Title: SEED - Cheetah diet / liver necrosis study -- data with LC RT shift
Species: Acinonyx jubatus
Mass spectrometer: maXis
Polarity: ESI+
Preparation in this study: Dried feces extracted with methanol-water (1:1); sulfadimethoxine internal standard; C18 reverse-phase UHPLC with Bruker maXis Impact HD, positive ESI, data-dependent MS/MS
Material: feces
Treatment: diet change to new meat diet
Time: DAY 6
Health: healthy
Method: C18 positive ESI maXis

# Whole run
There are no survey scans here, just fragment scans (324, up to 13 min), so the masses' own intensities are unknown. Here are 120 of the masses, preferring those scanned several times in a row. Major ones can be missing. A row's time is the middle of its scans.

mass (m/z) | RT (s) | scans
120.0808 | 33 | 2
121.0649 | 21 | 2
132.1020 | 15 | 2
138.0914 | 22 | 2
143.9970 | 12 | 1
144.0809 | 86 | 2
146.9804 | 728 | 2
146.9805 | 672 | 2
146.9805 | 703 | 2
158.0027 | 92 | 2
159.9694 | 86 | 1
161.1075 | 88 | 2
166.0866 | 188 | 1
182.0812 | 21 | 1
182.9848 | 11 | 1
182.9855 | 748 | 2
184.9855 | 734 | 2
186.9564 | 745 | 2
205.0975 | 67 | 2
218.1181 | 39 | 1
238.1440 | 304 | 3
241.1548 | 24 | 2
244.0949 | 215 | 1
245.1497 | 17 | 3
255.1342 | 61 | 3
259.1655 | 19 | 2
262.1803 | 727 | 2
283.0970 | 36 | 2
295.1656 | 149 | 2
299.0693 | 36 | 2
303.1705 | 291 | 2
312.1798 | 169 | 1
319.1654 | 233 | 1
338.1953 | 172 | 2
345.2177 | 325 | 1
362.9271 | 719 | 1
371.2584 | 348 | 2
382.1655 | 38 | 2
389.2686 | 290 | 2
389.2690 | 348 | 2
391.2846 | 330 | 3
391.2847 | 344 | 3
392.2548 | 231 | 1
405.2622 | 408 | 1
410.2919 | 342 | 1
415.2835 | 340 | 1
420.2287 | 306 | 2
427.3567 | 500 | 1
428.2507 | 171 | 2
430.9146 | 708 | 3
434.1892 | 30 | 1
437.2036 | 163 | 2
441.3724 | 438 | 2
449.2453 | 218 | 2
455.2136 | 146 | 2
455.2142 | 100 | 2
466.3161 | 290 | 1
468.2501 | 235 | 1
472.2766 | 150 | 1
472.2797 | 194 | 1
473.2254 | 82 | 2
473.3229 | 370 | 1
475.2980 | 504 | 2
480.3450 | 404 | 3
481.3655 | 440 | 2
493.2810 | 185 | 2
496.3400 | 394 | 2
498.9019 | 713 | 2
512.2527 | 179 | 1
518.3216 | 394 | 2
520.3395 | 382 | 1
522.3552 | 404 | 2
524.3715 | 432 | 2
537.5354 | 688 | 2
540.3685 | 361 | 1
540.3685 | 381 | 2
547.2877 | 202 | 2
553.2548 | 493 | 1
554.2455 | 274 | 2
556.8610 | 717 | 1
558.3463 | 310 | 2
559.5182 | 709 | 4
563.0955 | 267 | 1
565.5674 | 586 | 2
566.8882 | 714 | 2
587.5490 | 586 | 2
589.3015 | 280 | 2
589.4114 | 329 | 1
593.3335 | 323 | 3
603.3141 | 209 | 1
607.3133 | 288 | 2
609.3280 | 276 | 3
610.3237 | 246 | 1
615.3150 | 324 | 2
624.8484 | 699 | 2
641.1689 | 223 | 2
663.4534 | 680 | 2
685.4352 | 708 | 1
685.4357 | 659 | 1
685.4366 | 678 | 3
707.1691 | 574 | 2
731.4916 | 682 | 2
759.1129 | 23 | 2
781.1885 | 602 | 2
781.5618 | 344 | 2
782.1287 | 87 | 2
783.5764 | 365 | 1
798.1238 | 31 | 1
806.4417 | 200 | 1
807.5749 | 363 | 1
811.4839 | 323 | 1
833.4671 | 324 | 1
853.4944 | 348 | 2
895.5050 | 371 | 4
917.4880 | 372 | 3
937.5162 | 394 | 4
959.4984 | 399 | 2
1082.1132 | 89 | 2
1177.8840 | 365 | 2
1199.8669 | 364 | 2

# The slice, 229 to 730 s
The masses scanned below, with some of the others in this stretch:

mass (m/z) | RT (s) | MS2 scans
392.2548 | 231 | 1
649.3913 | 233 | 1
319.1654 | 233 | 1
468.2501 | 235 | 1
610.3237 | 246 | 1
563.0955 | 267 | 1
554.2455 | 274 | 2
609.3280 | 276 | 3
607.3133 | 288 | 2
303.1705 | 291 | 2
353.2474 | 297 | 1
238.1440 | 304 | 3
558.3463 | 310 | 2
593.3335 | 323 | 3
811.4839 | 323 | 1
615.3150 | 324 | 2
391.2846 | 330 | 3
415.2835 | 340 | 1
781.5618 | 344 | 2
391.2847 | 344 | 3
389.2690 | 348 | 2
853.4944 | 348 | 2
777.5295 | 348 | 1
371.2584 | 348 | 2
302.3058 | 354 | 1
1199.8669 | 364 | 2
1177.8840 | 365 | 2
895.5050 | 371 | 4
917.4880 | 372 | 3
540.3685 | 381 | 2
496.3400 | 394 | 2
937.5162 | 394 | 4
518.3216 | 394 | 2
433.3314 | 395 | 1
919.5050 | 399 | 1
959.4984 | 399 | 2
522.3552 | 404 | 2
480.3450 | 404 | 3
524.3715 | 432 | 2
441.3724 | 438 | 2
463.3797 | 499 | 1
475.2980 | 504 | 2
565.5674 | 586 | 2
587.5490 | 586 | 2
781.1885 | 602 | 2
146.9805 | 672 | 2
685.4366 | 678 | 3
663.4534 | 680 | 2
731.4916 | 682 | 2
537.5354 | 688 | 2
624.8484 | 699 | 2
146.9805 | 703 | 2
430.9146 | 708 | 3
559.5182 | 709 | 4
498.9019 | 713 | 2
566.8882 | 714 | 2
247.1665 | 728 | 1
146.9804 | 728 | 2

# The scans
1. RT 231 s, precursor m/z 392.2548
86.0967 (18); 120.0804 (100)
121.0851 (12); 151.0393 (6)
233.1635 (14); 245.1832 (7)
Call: [M+H]+ of C21H33N3O4; a weak lead is Phe-Leu-Ile, CCC(C)C(NC(=O)C(CC(C)C)NC(=O)C(N)Cc1ccccc1)C(=O)O or something close to it.
Annotated peaks:
151.0393 C8H7O3+
120.0804 C8H10N+
86.0967 C5H12N+

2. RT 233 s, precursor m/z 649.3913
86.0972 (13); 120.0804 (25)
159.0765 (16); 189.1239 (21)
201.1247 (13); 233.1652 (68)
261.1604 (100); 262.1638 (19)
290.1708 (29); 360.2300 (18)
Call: Ion C32H53N6O8+, likely [M+H]+ of C32H52N6O8; structure open.
Annotated peaks:
360.2300 C22H32O4+•
290.1708 C12H24N3O5+
261.1604 C15H21N2O2+
233.1652 C14H21N2O+
189.1239 C8H17N2O3+
159.0765 C6H11N2O3+
120.0804 C8H10N+
86.0972 C5H12N+

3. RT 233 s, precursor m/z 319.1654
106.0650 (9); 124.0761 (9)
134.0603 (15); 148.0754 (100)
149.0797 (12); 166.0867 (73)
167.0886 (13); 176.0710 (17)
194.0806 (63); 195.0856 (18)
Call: Ion C17H23N2O4+, likely [M+H]+ of C17H22N2O4; structure open.
Annotated peaks:
194.0806 C10H12NO3+
176.0710 C10H10NO2+
166.0867 C9H12NO2+
148.0754 C9H10NO+
134.0603 C8H8NO+
124.0761 C7H10NO+
106.0650 C7H8N+

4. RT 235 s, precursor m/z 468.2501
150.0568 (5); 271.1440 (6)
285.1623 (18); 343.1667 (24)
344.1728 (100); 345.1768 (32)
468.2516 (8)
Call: Ion formula C26H34N3O5+; adduct and structure open. May be an in-source fragment.
Annotated peaks:
468.2516 C26H34N3O5+ precursor
344.1728 C19H24N2O4+•
343.1667 C19H23N2O4+
271.1440 C16H19N2O2+

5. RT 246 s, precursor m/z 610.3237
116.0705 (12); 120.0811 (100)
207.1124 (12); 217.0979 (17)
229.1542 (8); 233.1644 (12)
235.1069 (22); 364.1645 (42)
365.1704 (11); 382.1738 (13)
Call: Ion C32H44N5O7+, likely [M+H]+ of C32H43N5O7; structure open.
Annotated peaks:
364.1645 C18H24N2O6+•
235.1069 C10H13N5O2+•
233.1644 C14H21N2O+
229.1542 C11H21N2O3+
217.0979 C12H13N2O2+
207.1124 C11H15N2O2+
120.0811 C8H10N+
116.0705 C5H10NO2+
Structure candidates for C32H43N5O7 [M+H]+, most likely first:
CC(C)CC(NC(=O)C(Cc1ccccc1)NC(=O)C(CO)NC(=O)C(N)Cc1ccccc1)C(=O)N1CCCC1C(=O)O (in silico), p=0.14
CCC(C)C(NC(=O)C(Cc1ccccc1)NC(=O)C(CO)NC(=O)C(N)Cc1ccccc1)C(=O)N1CCCC1C(=O)O (in silico), p=0.10
something else, p=0.76

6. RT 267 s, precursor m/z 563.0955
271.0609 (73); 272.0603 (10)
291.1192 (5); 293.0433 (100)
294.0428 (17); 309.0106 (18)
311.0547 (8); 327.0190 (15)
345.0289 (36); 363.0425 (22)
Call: Ion formula C30H20NaO10+; adduct and structure open.
Annotated peaks:
311.0547 C17H11O6+
293.0433 C15H10NaO5+
271.0609 C15H11O5+

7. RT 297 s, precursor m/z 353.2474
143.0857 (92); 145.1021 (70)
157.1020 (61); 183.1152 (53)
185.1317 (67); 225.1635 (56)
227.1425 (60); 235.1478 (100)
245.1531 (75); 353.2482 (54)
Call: Ion formula C24H33O2+; adduct and structure open.
Annotated peaks:
353.2482 C24H33O2+ precursor
245.1531 C16H21O2+
235.1478 C18H19+
227.1425 C16H19O+
225.1635 C17H21+
185.1317 C14H17+
157.1020 C12H13+
145.1021 C11H13+
143.0857 C11H11+

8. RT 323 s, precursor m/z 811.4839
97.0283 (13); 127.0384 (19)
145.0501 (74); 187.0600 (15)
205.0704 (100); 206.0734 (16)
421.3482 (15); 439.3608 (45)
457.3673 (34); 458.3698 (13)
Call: Ion C43H71O14+, likely [M+H]+ of C43H70O14; structure open.
Annotated peaks:
457.3673 C30H49O3+
421.3482 C30H45O+
205.0704 C8H13O6+
187.0600 C8H11O5+
145.0501 C6H9O4+
127.0384 C6H7O3+
97.0283 C5H5O2+

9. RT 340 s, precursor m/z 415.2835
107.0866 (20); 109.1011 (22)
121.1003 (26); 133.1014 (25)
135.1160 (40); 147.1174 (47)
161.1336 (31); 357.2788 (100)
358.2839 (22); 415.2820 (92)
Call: ChenoDeoxyCholic acid, CC(CCC(=O)O)C1CCC2C3C(O)CC4CC(O)CCC4(C)C3CCC12C or a close isomer (C24H40O4, [M+Na]+).
Annotated peaks:
415.2820 C24H40NaO4+ precursor
357.2788 C24H37O2+
161.1336 C12H17+
147.1174 C11H15+
133.1014 C10H13+
109.1011 C8H13+
107.0866 C8H11+

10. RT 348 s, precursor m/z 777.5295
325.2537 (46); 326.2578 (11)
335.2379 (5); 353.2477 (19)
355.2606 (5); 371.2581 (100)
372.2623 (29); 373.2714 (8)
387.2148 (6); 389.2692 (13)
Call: Ion formula C48H73O8+; adduct and structure open.
Annotated peaks:
389.2692 C24H37O4+
371.2581 C24H35O3+
353.2477 C24H33O2+
335.2379 C24H31O+
325.2537 C23H33O+

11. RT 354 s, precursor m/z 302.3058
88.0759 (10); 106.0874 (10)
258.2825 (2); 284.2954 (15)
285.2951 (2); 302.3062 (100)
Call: Ion formula C18H40NO2+; adduct and structure open.
Annotated peaks:
302.3062 C18H40NO2+ precursor
284.2954 C18H38NO+

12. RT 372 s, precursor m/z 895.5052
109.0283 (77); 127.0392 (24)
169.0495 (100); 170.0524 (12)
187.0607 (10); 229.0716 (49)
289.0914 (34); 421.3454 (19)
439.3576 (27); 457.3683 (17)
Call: Ion formula C47H75O16+; adduct and structure open.
Annotated peaks:
457.3683 C30H49O3+
439.3576 C30H47O2+
289.0914 C12H17O8+
229.0716 C10H13O6+
187.0607 C8H11O5+
169.0495 C8H9O4+
127.0392 C6H7O3+
109.0283 C6H5O2+

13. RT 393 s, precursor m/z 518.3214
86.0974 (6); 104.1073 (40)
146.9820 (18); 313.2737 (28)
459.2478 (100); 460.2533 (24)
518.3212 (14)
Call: [M+Na]+ of C24H50NO7P. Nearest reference: LPC 16:0; the fit is partial. The spectrum gives chain length, not branching or attachment site.
Annotated peaks:
518.3212 C24H50NNaO7P+ precursor
459.2478 C21H41NaO7P+
313.2737 C19H37O3+
146.9820 C2H5NaO4P+
104.1073 C5H14NO+
86.0974 C5H12N+

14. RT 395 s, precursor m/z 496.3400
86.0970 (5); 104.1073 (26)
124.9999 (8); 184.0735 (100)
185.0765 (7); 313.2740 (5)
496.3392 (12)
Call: Elutes with scan 13, and the two masses fit one molecule, C24H50NO7P, as [M+Na]+ there and [M+H]+ here. LPC 16:0, C24H50NO7P, [M+H]+; lysophosphatidylcholine by its class-specific fragments.
Annotated peaks:
496.3392 C24H51NO7P+ precursor
313.2740 C19H37O3+
184.0735 C5H15NO4P+
124.9999 C2H6O4P+
104.1073 C5H14NO+
86.0970 C5H12N+

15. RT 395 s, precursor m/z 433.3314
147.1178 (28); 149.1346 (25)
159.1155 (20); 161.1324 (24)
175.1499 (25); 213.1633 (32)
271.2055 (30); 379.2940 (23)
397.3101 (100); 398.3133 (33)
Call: Ion formula C27H45O4+; adduct and structure open. Likely class: Steroids and steroid derivatives.
Annotated peaks:
397.3101 C27H41O2+
271.2055 C19H27O+
213.1633 C16H21+
161.1324 C12H17+
147.1178 C11H15+
Structure candidates, most likely first:
3beta,4beta-dihydroxycholest-5-en-26-oate, CC(CCCC(C)C1CCC2C3CC=C4C(O)C(O)CCC4(C)C3CCC12C)C(=O)O as [M+H]+, p=0.09
3beta,7alpha-Dihydroxy-5-cholestenoate, CC(CCCC(C)C1CCC2C3C(O)C=C4CC(O)CCC4(C)C3CCC12C)C(=O)O as [M+H]+, p=0.08
CC(CCCC(C)C1CC(O)C2C3C(O)CC4CC(O)CCC4(C)C3CCC12C)C(=O)O as [M+H-H2O]+, p=0.04
something else, p=0.79

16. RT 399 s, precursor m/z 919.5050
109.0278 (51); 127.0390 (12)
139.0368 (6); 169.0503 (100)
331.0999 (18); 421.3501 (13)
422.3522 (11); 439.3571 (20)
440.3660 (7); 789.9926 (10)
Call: Ion formula C49H75O16+; adduct and structure open.
Annotated peaks:
439.3571 C30H47O2+
169.0503 C8H9O4+
127.0390 C6H7O3+
109.0278 C6H5O2+

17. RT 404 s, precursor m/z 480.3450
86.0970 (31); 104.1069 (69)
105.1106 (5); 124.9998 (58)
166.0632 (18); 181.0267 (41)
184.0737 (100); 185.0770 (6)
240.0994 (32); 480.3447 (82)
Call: Ion formula C24H51NO6P+; adduct and structure open. Likely class: Glycerophospholipids.
Annotated peaks:
480.3447 C24H51NO6P+ precursor
240.0994 C8H19NO5P+
184.0737 C5H15NO4P+
181.0267 C5H10O5P+
166.0632 C5H13NO3P+
124.9998 C2H6O4P+
104.1069 C5H14NO+
86.0970 C5H12N+

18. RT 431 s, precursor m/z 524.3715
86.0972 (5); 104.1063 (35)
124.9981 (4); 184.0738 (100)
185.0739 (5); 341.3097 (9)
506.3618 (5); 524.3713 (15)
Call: lysophosphatidylcholine; LPC 18:0; C26H54NO7P; [M+H]+. The spectrum gives chain length, not branching or attachment site.
Annotated peaks:
524.3713 C26H55NO7P+ precursor
506.3618 C26H53NO6P+
184.0738 C5H15NO4P+
104.1063 C5H14NO+
86.0972 C5H12N+

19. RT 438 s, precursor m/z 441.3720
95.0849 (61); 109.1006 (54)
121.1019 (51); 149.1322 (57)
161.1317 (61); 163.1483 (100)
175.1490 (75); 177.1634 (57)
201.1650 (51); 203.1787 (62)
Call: Ion formula C30H49O2+; adduct and structure open.
Annotated peaks:
203.1787 C15H23+
201.1650 C15H21+
177.1634 C13H21+
175.1490 C13H19+
163.1483 C12H19+
161.1317 C12H17+
149.1322 C11H17+
121.1019 C9H13+
109.1006 C8H13+
95.0849 C7H11+

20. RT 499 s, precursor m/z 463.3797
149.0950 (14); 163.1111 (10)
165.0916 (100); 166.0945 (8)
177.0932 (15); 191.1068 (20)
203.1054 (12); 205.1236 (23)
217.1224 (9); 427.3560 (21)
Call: Ion C29H51O4+, likely [M+H]+ of C29H50O4; structure open. Likely class: Prenol lipids.
Annotated peaks:
217.1224 C14H17O2+
191.1068 C12H15O2+
165.0916 C10H13O2+
163.1111 C11H15O+
Structure candidates for C29H50O4 [M+H]+, most likely first:
Cc1c(C)c2c(c(C)c1O)CCC(C)(CCCC(C)CCCC(C)(O)CCCC(C)(C)O)O2, p=0.22
Cc1c(C)c2c(c(C)c1O)CCC(C)(CCCC(C)CC(O)CC(C)CCCC(C)(C)O)O2, p=0.05
CC1=C(C)C(=O)C(CCC(C)(O)CCCC(C)CCCC(C)CCCC(C)CO)=C(C)C1=O, p=0.04
something else, p=0.69

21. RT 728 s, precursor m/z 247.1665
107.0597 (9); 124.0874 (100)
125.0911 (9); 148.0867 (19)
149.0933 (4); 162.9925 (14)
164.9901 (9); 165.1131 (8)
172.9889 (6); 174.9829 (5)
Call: Ion formula C12H19N6+; adduct and structure open. This ion alone may not settle the call.
Annotated peaks:
165.1131 C8H13N4+
148.0867 C8H10N3+
124.0874 C6H10N3+
107.0597 C6H7N2+

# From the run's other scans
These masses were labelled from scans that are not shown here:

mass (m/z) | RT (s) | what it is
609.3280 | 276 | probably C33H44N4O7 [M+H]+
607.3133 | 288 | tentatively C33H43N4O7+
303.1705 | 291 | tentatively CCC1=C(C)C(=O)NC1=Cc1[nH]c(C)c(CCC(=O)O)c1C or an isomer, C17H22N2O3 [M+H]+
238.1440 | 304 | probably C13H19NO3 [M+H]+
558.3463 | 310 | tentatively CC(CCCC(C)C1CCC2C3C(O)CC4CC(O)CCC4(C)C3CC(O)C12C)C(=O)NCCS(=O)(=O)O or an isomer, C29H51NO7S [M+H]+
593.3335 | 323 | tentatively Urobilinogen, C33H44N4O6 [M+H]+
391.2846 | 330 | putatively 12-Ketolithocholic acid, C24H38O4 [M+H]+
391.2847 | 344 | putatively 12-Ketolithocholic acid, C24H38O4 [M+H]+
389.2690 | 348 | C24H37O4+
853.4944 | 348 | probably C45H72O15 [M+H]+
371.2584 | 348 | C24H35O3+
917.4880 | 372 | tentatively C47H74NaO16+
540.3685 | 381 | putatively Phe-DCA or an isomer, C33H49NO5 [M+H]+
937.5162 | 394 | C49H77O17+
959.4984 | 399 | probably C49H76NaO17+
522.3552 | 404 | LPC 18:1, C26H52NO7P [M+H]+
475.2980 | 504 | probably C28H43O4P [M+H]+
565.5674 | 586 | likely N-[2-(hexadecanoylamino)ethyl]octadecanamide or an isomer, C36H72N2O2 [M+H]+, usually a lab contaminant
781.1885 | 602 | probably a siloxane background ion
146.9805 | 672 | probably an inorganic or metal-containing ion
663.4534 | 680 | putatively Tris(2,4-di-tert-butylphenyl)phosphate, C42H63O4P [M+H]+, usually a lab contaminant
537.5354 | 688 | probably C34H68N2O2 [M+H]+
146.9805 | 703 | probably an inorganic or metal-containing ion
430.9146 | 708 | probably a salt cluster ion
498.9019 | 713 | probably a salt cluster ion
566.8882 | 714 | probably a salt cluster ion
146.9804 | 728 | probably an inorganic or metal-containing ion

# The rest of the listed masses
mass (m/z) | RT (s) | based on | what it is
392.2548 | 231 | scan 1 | tentatively Phe-Leu-Ile or an isomer, C21H33N3O4 [M+H]+
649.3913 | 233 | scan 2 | probably C32H52N6O8 [M+H]+
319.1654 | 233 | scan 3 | probably C17H22N2O4 [M+H]+
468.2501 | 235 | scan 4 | probably C26H34N3O5+
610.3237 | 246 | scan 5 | probably C32H43N5O7 [M+H]+
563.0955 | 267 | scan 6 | C30H20NaO10+
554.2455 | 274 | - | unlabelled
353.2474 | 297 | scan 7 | C24H33O2+
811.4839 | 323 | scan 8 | probably C43H70O14 [M+H]+
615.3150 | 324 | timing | probably [M+Na]+ of the molecule that gives 593.3335 (tentatively Urobilinogen)
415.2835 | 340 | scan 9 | ChenoDeoxyCholic acid or an isomer, C24H40O4 [M+Na]+
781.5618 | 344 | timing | probably [2M+H]+ of the molecule that gives 391.2847 (putatively 12-Ketolithocholic acid)
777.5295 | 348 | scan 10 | C48H73O8+
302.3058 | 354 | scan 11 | C18H40NO2+
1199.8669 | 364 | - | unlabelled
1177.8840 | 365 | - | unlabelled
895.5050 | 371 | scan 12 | C47H75O16+
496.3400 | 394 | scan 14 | LPC 16:0, C24H50NO7P [M+H]+
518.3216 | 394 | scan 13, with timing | probably [M+Na]+ of the molecule that gives 496.3400 (LPC 16:0)
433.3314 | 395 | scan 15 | C27H45O4+
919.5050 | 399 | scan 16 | C49H75O16+
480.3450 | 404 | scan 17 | C24H51NO6P+
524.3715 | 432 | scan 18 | LPC 18:0, C26H54NO7P [M+H]+
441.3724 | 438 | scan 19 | C30H49O2+
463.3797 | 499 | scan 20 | probably C29H50O4 [M+H]+
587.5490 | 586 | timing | probably [M+Na]+ of the molecule that gives 565.5674 (likely N-[2-(hexadecanoylamino)ethyl]octadecanamide or an isomer), usually a lab contaminant
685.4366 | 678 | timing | probably [M+Na]+ of the molecule that gives 663.4534 (putatively Tris(2,4-di-tert-butylphenyl)phosphate), usually a lab contaminant
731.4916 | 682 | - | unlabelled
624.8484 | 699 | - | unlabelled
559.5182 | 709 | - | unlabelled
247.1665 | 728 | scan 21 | probably C12H19N6+

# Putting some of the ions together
- At 323 s, 2 masses probably come from one molecule, tentatively Urobilinogen (C33H44N4O6): 593.3335 [M+H]+ and 615.3150 [M+Na]+.
- At 344 s, 2 masses probably come from one molecule, putatively 12-Ketolithocholic acid (C24H38O4): 391.2847 [M+H]+ and 781.5618 [2M+H]+.
- At 394 s, 2 masses probably come from one molecule, LPC 16:0 (C24H50NO7P): 496.3400 [M+H]+ and 518.3216 [M+Na]+.
- At 586 s, 2 masses probably come from one molecule, likely N-[2-(hexadecanoylamino)ethyl]octadecanamide or an isomer (C36H72N2O2), usually a lab contaminant: 565.5674 [M+H]+ and 587.5490 [M+Na]+.
- At 680 s, 2 masses probably come from one molecule, putatively Tris(2,4-di-tert-butylphenyl)phosphate (C42H63O4P), usually a lab contaminant: 663.4534 [M+H]+ and 685.4366 [M+Na]+.